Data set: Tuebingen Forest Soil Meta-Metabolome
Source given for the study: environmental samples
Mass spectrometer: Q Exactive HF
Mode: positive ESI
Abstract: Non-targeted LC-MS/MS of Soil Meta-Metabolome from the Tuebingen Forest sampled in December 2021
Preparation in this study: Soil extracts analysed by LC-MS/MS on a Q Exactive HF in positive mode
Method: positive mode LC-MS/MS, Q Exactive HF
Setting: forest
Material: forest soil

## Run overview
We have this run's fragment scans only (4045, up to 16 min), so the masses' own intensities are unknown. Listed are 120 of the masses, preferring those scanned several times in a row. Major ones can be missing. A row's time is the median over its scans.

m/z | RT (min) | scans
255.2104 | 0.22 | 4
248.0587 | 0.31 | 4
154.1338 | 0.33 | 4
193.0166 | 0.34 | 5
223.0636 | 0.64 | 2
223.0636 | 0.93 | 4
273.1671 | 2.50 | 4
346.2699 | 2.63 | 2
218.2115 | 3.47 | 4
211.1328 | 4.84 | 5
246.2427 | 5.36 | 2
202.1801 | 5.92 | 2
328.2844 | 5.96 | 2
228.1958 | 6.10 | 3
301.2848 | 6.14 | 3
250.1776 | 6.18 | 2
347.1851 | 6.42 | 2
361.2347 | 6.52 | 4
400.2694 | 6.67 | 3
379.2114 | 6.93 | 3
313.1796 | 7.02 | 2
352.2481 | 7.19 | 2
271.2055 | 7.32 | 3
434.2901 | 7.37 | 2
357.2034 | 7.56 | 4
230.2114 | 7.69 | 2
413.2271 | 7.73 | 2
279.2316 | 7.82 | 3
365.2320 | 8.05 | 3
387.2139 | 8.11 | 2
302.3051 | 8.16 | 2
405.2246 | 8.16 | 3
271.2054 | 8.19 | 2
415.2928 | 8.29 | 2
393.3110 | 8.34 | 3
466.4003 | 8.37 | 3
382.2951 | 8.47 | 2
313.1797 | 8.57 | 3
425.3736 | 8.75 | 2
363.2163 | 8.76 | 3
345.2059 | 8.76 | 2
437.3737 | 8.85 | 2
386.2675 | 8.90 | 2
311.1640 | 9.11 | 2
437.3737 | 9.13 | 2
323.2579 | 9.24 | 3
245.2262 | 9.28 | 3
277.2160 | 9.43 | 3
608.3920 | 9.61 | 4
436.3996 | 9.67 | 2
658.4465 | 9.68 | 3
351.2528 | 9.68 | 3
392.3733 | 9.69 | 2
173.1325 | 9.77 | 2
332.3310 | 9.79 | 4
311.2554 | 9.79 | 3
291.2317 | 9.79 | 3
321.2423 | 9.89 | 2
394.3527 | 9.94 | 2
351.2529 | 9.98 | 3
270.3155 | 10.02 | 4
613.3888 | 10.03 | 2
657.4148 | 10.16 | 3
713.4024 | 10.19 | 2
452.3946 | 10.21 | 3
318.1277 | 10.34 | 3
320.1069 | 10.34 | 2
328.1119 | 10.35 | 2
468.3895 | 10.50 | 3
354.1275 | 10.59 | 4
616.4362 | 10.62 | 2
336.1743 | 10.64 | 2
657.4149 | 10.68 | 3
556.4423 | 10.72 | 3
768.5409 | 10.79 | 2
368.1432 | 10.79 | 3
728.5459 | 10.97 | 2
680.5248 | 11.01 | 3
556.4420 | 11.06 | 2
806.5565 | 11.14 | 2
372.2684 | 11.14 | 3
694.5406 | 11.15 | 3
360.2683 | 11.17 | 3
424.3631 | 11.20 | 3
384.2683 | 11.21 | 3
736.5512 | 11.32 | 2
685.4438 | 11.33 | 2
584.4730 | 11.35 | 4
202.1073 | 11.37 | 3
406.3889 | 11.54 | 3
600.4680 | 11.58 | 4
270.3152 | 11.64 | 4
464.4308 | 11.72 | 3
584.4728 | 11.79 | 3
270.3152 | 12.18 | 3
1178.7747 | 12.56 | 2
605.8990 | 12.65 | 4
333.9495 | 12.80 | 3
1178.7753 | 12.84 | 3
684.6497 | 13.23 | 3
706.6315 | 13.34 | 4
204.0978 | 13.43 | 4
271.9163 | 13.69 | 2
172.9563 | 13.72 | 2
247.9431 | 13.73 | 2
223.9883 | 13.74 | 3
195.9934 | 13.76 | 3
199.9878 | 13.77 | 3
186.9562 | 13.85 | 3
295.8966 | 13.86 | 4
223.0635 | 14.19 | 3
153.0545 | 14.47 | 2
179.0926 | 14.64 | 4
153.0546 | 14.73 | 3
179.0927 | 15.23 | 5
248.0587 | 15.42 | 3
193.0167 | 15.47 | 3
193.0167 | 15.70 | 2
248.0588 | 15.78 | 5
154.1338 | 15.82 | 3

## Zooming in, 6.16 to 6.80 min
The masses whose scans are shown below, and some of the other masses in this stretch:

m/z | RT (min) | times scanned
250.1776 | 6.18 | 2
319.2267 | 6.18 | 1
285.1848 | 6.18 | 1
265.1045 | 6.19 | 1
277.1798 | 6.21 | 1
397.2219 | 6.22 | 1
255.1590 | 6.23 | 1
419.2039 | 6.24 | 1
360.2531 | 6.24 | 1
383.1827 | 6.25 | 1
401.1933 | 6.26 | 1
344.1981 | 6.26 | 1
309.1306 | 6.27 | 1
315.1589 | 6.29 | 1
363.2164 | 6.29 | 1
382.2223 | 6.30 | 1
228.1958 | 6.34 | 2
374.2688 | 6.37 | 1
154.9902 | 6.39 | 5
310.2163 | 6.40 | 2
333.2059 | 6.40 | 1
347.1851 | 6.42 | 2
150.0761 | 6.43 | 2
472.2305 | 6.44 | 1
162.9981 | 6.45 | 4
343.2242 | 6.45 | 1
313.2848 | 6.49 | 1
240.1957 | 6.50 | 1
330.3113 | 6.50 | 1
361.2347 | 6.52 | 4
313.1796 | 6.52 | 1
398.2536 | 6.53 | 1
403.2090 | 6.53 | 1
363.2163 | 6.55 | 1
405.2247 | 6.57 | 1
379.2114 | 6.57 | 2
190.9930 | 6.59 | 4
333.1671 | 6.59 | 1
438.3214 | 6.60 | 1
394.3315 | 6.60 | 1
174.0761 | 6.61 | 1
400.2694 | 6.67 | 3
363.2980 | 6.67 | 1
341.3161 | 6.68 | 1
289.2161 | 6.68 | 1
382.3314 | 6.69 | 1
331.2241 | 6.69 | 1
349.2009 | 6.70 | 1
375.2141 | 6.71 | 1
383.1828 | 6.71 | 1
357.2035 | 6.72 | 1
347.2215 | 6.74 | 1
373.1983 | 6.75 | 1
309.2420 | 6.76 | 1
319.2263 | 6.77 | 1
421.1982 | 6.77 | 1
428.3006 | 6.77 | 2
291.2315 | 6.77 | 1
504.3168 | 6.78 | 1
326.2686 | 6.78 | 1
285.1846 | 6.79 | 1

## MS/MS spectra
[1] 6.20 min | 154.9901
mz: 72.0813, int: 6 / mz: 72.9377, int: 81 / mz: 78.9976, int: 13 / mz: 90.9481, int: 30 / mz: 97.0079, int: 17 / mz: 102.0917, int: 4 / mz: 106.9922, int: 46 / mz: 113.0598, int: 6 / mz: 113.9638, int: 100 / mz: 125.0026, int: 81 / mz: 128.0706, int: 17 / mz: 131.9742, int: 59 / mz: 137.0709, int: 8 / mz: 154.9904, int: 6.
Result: Reads as iron adduct ion (FeC4H7N2O+).

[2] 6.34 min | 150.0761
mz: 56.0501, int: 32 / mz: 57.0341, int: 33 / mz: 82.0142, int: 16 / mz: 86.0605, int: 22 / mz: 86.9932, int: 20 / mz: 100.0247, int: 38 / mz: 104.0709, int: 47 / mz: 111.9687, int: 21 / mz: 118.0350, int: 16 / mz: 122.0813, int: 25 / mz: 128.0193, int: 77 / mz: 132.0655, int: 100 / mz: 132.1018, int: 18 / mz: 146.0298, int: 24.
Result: C5H12NO4+; most likely C5H11NO4 as [M+H]+. No structure assigned.

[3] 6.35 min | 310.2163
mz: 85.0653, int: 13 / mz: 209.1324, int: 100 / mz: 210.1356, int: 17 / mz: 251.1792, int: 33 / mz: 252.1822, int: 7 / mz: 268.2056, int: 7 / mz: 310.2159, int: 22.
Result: The ion is C21H28NO+.
Fragment ions: 85.0653: C5H9O+; 209.1324: C16H17+; 251.1792: C19H23+ loss of C2H5NO; 268.2056: C19H26N+ loss of C2H2O; 310.2159: precursor

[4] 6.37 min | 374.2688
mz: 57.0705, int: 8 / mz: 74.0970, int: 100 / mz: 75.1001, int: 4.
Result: The ion is C23H36NO3+.
Fragment ions: 57.0705: C4H9+; 74.0970: C4H12N+

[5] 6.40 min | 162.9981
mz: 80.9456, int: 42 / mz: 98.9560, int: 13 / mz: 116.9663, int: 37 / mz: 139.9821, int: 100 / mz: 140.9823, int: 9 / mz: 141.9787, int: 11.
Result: Reads as inorganic or metal-containing ion.

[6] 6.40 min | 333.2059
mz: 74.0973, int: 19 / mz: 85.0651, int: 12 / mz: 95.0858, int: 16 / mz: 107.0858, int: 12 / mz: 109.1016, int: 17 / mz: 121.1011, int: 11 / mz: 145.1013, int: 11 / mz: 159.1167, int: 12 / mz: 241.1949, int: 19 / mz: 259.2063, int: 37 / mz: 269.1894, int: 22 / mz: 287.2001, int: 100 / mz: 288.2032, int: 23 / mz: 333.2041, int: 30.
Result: C20H29O4+; most likely C20H28O4 as [M+H]+. No structure assigned. Likely class: Prenol lipids.
Fragment ions: 85.0651: C5H9O+; 95.0858: C7H11+; 107.0858: C8H11+; 109.1016: C8H13+; 145.1013: C11H13+; 159.1167: C12H15+; 241.1949: C18H25+ loss of C2H4O4; 259.2063: C18H27O+ loss of C2H2O3; 287.2001: C19H27O2+ loss of CH2O2; 333.2041: precursor

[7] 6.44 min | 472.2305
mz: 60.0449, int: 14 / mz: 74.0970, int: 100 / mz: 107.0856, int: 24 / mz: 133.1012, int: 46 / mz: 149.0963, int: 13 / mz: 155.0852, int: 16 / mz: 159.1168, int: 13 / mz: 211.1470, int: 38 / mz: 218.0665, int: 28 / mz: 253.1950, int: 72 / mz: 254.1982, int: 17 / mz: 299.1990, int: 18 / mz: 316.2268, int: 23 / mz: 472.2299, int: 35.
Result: By mass alone: 159.1168 C12H15+, 149.0963 C10H13O+, 107.0856 C8H11+, 60.0449 C2H6NO+.

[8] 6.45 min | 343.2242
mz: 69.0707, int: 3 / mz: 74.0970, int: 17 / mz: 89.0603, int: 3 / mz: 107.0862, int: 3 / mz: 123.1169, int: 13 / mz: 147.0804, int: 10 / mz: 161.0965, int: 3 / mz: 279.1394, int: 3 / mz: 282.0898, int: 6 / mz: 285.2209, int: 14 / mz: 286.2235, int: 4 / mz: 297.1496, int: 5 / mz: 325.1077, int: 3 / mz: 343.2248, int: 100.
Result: C20H32NaO3+; most likely C20H32O3 as [M+Na]+. No structure assigned. Another ion of the same compound would help confirm this.
Fragment ions: 69.0707: C5H9+; 107.0862: C8H11+; 123.1169: C9H15+; 147.0804: C10H11O+; 161.0965: C11H13O+; 285.2209: C20H29O+; 343.2248: precursor

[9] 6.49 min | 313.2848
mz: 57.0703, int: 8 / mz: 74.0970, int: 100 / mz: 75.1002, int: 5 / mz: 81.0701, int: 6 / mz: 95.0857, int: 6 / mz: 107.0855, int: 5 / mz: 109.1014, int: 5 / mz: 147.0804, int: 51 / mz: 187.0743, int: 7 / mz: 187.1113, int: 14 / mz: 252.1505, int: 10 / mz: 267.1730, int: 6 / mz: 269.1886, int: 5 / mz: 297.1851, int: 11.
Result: Ion formula probably C18H37N2O2+. Another ion of the same compound would help confirm this.
Fragment ions: 57.0703: C4H9+; 74.0970: C4H12N+; 81.0701: C6H9+; 95.0857: C7H11+; 107.0855: C8H11+; 109.1014: C8H13+; 147.0804: C10H11O+

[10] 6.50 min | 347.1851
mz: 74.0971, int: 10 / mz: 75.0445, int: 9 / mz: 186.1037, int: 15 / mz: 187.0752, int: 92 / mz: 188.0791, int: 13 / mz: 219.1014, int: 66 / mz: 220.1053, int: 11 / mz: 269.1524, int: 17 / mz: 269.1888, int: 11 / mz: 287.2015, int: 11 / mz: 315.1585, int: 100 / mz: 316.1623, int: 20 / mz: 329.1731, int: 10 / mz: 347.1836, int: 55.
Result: Losses from the precursor: CH4O to 315.1585. By mass alone: 75.0445 C3H7O2+.

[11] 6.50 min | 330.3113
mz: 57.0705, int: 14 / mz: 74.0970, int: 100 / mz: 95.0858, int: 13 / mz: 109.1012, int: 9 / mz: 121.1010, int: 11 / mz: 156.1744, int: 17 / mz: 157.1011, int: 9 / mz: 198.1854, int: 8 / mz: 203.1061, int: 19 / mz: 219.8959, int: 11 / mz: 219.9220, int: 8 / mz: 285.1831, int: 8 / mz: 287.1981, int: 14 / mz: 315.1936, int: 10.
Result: By mass alone: 109.1012 C8H13+, 95.0858 C7H11+, 74.0970 C4H12N+. Candidate ion formulas, none certain: C18H40N3O2+, score 0.27.

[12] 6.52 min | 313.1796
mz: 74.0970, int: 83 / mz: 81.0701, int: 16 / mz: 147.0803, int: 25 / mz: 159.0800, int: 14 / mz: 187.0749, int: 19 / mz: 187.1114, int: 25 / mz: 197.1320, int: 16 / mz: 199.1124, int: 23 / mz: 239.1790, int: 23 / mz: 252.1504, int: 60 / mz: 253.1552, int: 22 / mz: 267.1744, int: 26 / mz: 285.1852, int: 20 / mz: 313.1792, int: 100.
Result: The ion is C20H25O3+.
Fragment ions: 81.0701: C6H9+; 147.0803: C10H11O+; 159.0800: C11H11O+; 187.0749: C12H11O2+; 187.1114: C13H15O+; 197.1320: C15H17+; 199.1124: C14H15O+; 239.1790: C18H23+ loss of C2H2O3; 252.1504: C18H20O+•; 267.1744: C19H23O+ loss of CH2O2; 285.1852: C19H25O2+ loss of CO; 313.1792: precursor
Structure candidates, most likely first: trenbolone acetate, CC(=O)OC1CCC2C3CCC4=CC(=O)CCC4=C3C=CC12C as [M+H]+, p=14%; CC1(C(=O)O)CCCC2(C)C1CCC1(C=O)c3occc3CCC12 as [M+H-H2O]+, p=4%; other, p=82%

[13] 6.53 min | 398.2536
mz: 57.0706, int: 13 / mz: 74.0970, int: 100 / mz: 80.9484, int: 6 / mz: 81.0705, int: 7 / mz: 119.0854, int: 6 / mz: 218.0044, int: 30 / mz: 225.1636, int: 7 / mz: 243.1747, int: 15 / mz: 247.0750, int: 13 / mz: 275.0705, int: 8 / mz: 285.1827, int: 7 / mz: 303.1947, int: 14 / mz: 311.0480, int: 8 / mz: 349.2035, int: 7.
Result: Ion formula probably C21H36NO6+.
Fragment ions: 57.0706: C4H9+; 74.0970: C4H12N+; 81.0705: C6H9+; 119.0854: C9H11+

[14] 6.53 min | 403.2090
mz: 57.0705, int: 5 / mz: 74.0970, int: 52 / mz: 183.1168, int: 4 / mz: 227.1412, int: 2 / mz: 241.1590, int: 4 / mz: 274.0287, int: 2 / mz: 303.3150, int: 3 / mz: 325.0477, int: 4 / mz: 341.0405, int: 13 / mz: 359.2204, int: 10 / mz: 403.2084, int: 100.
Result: The ion is C21H32NaO6+. This scan alone may not settle the call.

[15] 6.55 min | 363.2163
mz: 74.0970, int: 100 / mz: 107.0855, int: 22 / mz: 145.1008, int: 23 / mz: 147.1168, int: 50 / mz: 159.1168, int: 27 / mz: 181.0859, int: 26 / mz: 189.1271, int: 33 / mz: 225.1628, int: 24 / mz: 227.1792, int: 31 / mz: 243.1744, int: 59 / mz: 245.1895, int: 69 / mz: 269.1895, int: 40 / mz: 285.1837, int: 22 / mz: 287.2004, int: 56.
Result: C21H31O5+; most likely C21H30O5 as [M+H]+. No structure assigned.
Fragment ions: 107.0855: C8H11+; 145.1008: C11H13+; 147.1168: C11H15+; 159.1168: C12H15+; 181.0859: C10H13O3+; 189.1271: C13H17O+; 227.1792: C17H23+; 243.1744: C17H23O+; 245.1895: C17H25O+; 269.1895: C19H25O+ loss of C2H6O4; 287.2004: C19H27O2+ loss of C2H4O3
Structure candidates for C21H30O5 [M+H]+, most likely first: CC(=O)OC1CCC2(C)C(CCC3C4CCC(=O)OC4(C)CC(=O)C32)C1, p=8%; COC(=O)C12CCC3C4(C)CCCC(C)C4CC4OC(=O)CC1C43CO2, p=4%; CC(=O)OC1CCC2(C)C(CCC3(C)C(=O)C4(C)OC(=O)CC342)C1(C)C, p=4%; other, p=84%

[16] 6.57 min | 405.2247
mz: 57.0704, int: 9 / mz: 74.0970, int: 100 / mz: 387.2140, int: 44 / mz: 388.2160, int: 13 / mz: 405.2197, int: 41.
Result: C21H34NaO6+; most likely C21H34O6 as [M+Na]+. No structure assigned. Much of the strong signal is not assigned to this ion.

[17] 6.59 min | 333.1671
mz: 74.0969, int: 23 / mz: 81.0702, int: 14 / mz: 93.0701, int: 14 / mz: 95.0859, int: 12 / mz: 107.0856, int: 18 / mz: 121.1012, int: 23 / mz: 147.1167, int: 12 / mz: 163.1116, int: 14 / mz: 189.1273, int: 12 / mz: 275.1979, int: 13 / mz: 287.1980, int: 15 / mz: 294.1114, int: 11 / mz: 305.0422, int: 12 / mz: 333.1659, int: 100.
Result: The ion is C17H26NaO5+. Another ion of the same compound would help confirm this.
Fragment ions: 81.0702: C6H9+; 93.0701: C7H9+; 95.0859: C7H11+; 107.0856: C8H11+; 147.1167: C11H15+; 163.1116: C11H15O+; 189.1273: C13H17O+; 333.1659: precursor

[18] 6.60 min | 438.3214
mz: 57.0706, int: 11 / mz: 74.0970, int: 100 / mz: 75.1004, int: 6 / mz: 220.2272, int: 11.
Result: Candidate ion formulas, none certain: C25H44NO5+, score 0.64. Under C25H44NO5+: fragment formulas: 74.0970 C4H12N+, 57.0706 C4H9+.

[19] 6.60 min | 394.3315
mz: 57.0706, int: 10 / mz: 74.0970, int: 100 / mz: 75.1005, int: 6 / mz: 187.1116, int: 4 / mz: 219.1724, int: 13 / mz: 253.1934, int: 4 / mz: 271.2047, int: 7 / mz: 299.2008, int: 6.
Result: The ion is C24H44NO3+.
Fragment ions: 57.0706: C4H9+; 74.0970: C4H12N+; 187.1116: C13H15O+

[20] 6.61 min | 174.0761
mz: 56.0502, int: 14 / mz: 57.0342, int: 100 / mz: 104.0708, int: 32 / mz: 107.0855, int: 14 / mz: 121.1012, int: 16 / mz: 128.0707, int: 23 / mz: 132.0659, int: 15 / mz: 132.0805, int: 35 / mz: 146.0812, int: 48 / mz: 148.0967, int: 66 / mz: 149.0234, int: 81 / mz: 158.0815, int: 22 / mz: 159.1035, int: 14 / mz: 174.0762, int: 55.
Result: The ion is C7H12NO4+.

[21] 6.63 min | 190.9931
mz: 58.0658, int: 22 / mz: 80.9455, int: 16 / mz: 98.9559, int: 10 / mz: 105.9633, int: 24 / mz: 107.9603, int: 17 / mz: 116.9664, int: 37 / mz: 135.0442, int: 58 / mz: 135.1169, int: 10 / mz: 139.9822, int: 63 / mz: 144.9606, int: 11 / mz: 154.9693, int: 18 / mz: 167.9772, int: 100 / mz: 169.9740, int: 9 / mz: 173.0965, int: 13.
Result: Reads as inorganic or metal-containing ion.

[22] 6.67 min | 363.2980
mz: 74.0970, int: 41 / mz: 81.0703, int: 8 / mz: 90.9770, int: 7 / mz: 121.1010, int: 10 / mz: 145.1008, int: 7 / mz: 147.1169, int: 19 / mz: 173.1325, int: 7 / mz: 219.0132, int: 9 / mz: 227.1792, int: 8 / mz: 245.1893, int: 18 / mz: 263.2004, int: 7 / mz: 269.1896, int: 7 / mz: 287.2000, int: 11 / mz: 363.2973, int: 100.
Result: A weak lead: FA 18:1;O amide of ethylenediamine, C20H40N2O2, [M+Na]+. Another ion of the same compound would help confirm this.
Fragment ions: 74.0970: C4H12N+; 81.0703: C6H9+; 145.1008: C11H13+; 147.1169: C11H15+; 173.1325: C13H17+; 363.2973: precursor

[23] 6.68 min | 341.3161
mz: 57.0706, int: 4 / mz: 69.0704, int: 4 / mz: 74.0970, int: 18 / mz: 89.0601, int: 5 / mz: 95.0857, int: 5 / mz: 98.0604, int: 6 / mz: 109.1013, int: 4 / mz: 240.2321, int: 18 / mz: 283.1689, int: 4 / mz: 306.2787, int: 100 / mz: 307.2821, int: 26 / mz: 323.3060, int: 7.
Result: Comes out with scan 22, and the two masses fit one molecule, C20H40N2O2, as [M+Na]+ there and [M+H]+ here. A weak lead: FA 18:1;O amide of ethylenediamine, C20H40N2O2, [M+H]+.
Fragment ions: 57.0706: C4H9+; 69.0704: C5H9+; 74.0970: C4H12N+; 95.0857: C7H11+; 98.0604: C5H8NO+; 109.1013: C8H13+; 240.2321: C15H30NO+; 306.2787: C20H36NO+ loss of H2O + NH3; 323.3060: C20H39N2O+ loss of H2O

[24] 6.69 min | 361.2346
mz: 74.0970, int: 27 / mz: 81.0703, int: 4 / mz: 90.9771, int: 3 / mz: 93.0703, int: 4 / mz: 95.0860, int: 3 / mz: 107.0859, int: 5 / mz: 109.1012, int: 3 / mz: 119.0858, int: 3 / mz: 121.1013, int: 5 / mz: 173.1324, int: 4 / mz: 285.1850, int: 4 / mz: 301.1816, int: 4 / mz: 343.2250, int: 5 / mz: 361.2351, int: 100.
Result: C20H34NaO4+; most likely C20H34O4 as [M+Na]+. No structure assigned. This scan alone may not settle the call.
Fragment ions: 81.0703: C6H9+; 93.0703: C7H9+; 95.0860: C7H11+; 107.0859: C8H11+; 109.1012: C8H13+; 119.0858: C9H11+; 173.1324: C13H17+; 343.2250: C20H32NaO3+ loss of H2O; 361.2351: precursor

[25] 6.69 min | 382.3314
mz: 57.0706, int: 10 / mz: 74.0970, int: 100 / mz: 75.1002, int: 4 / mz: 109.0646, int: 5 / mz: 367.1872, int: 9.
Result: The ion is C23H44NO3+. Likely class: Fatty Acyls.
Fragment ions: 57.0706: C4H9+; 74.0970: C4H12N+; 109.0646: C7H9O+

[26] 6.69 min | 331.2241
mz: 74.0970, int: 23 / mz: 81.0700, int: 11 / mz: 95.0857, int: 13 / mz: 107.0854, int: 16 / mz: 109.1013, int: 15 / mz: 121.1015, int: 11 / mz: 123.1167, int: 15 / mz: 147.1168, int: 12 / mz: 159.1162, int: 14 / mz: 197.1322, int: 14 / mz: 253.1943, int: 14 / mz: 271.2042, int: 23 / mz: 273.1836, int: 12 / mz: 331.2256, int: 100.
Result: C19H32NaO3+; most likely C19H32O3 as [M+Na]+. No structure assigned. Another ion of the same compound would help confirm this.
Fragment ions: 81.0700: C6H9+; 95.0857: C7H11+; 107.0854: C8H11+; 109.1013: C8H13+; 123.1167: C9H15+; 147.1168: C11H15+; 159.1162: C12H15+; 271.2042: C17H28NaO+ loss of C2H4O2; 273.1836: C16H26NaO2+ loss of C3H6O; 331.2256: precursor

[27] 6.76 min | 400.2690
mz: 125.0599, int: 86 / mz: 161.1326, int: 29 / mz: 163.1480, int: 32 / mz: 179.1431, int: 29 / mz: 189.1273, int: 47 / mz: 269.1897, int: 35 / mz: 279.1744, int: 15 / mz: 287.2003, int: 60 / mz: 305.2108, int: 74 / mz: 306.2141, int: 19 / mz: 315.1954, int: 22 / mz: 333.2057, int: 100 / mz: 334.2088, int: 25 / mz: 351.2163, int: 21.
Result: C21H38NO6+; most likely C21H34O6 as [M+NH4]+. No structure assigned.
Fragment ions: 125.0599: C7H9O2+; 161.1326: C12H17+; 163.1480: C12H19+; 179.1431: C12H19O+; 189.1273: C13H17O+; 269.1897: C19H25O+; 287.2003: C19H27O2+; 305.2108: C19H29O3+; 315.1954: C20H27O3+; 333.2057: C20H29O4+; 351.2163: C20H31O5+

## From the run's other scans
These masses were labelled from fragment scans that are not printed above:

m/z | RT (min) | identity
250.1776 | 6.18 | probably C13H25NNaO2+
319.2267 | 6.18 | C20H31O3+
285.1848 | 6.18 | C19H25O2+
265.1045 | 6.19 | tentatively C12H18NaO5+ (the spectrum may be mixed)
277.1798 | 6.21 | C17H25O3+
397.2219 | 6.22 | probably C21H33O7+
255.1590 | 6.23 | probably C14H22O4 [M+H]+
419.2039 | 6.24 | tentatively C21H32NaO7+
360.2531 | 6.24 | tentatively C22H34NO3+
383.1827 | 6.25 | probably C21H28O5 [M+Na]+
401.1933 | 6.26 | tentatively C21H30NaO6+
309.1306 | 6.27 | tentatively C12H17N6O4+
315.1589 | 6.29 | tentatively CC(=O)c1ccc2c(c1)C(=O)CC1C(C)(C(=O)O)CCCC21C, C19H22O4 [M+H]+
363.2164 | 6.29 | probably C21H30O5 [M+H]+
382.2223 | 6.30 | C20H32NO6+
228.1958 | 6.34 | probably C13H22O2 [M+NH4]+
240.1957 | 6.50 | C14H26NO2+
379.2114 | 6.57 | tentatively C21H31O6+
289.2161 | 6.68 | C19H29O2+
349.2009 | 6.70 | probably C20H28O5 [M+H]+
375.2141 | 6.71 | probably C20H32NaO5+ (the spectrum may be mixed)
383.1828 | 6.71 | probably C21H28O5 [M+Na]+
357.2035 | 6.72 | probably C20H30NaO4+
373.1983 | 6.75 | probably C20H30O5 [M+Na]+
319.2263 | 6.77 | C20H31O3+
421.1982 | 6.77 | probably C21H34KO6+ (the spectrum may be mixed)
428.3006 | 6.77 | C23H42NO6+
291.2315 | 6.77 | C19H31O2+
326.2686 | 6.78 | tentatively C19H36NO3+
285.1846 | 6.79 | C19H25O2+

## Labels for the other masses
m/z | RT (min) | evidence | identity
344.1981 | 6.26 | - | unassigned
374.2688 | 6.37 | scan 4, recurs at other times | C23H36NO3+ (perhaps background, or a peak's tail)
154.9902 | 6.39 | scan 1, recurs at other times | probably an iron adduct ion (perhaps background, or a peak's tail)
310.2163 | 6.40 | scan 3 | C21H28NO+
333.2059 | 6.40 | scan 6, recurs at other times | probably C20H28O4 [M+H]+ (perhaps background, or a peak's tail)
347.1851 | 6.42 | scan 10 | unassigned
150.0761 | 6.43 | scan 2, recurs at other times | probably C5H11NO4 [M+H]+ (perhaps background, or a peak's tail)
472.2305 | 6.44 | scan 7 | unassigned
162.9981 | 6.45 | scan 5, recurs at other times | probably an inorganic or metal-containing ion (perhaps background, or a peak's tail)
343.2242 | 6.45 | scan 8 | probably C20H32O3 [M+Na]+
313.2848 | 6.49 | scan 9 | tentatively C18H37N2O2+
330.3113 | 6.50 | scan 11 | unassigned
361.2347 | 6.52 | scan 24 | probably C20H34O4 [M+Na]+
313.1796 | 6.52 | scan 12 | C20H25O3+
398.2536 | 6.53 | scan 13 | tentatively C21H36NO6+
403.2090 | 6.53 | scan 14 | probably C21H32NaO6+
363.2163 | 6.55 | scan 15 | probably C21H30O5 [M+H]+
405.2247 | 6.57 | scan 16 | probably C21H34O6 [M+Na]+ (the spectrum may be mixed)
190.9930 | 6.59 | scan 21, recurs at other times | probably an inorganic or metal-containing ion (perhaps background, or a peak's tail)
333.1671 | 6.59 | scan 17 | probably C17H26NaO5+
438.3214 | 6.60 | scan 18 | unassigned
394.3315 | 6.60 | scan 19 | C24H44NO3+
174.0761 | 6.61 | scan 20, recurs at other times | probably C7H12NO4+ (perhaps background, or a peak's tail)
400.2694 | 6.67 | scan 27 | probably C21H34O6 [M+NH4]+
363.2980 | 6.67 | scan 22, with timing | probably [M+Na]+ of the molecule that gives 341.3161 (tentatively FA 18:1;O amide of ethylenediamine)
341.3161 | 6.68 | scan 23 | tentatively FA 18:1;O amide of ethylenediamine, C20H40N2O2 [M+H]+
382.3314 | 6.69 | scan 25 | C23H44NO3+
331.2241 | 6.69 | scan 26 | probably C19H32O3 [M+Na]+
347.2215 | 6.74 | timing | probably [M+H-2H2O]+ of the molecule that gives 400.2694 (C21H34O6)
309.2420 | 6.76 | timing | probably [M+H]+ of the molecule that gives 331.2241 (C19H32O3)
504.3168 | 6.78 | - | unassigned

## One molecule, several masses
- At 6.67 min, 2 masses probably come from one molecule, C21H34O6: 400.2694 [M+NH4]+ and 347.2215 [M+H-2H2O]+.
- At 6.68 min, 2 masses probably come from one molecule, tentatively FA 18:1;O amide of ethylenediamine (C20H40N2O2): 341.3161 [M+H]+ and 363.2980 [M+Na]+.
- At 6.69 min, 2 masses probably come from one molecule, C19H32O3: 331.2241 [M+Na]+ and 309.2420 [M+H]+.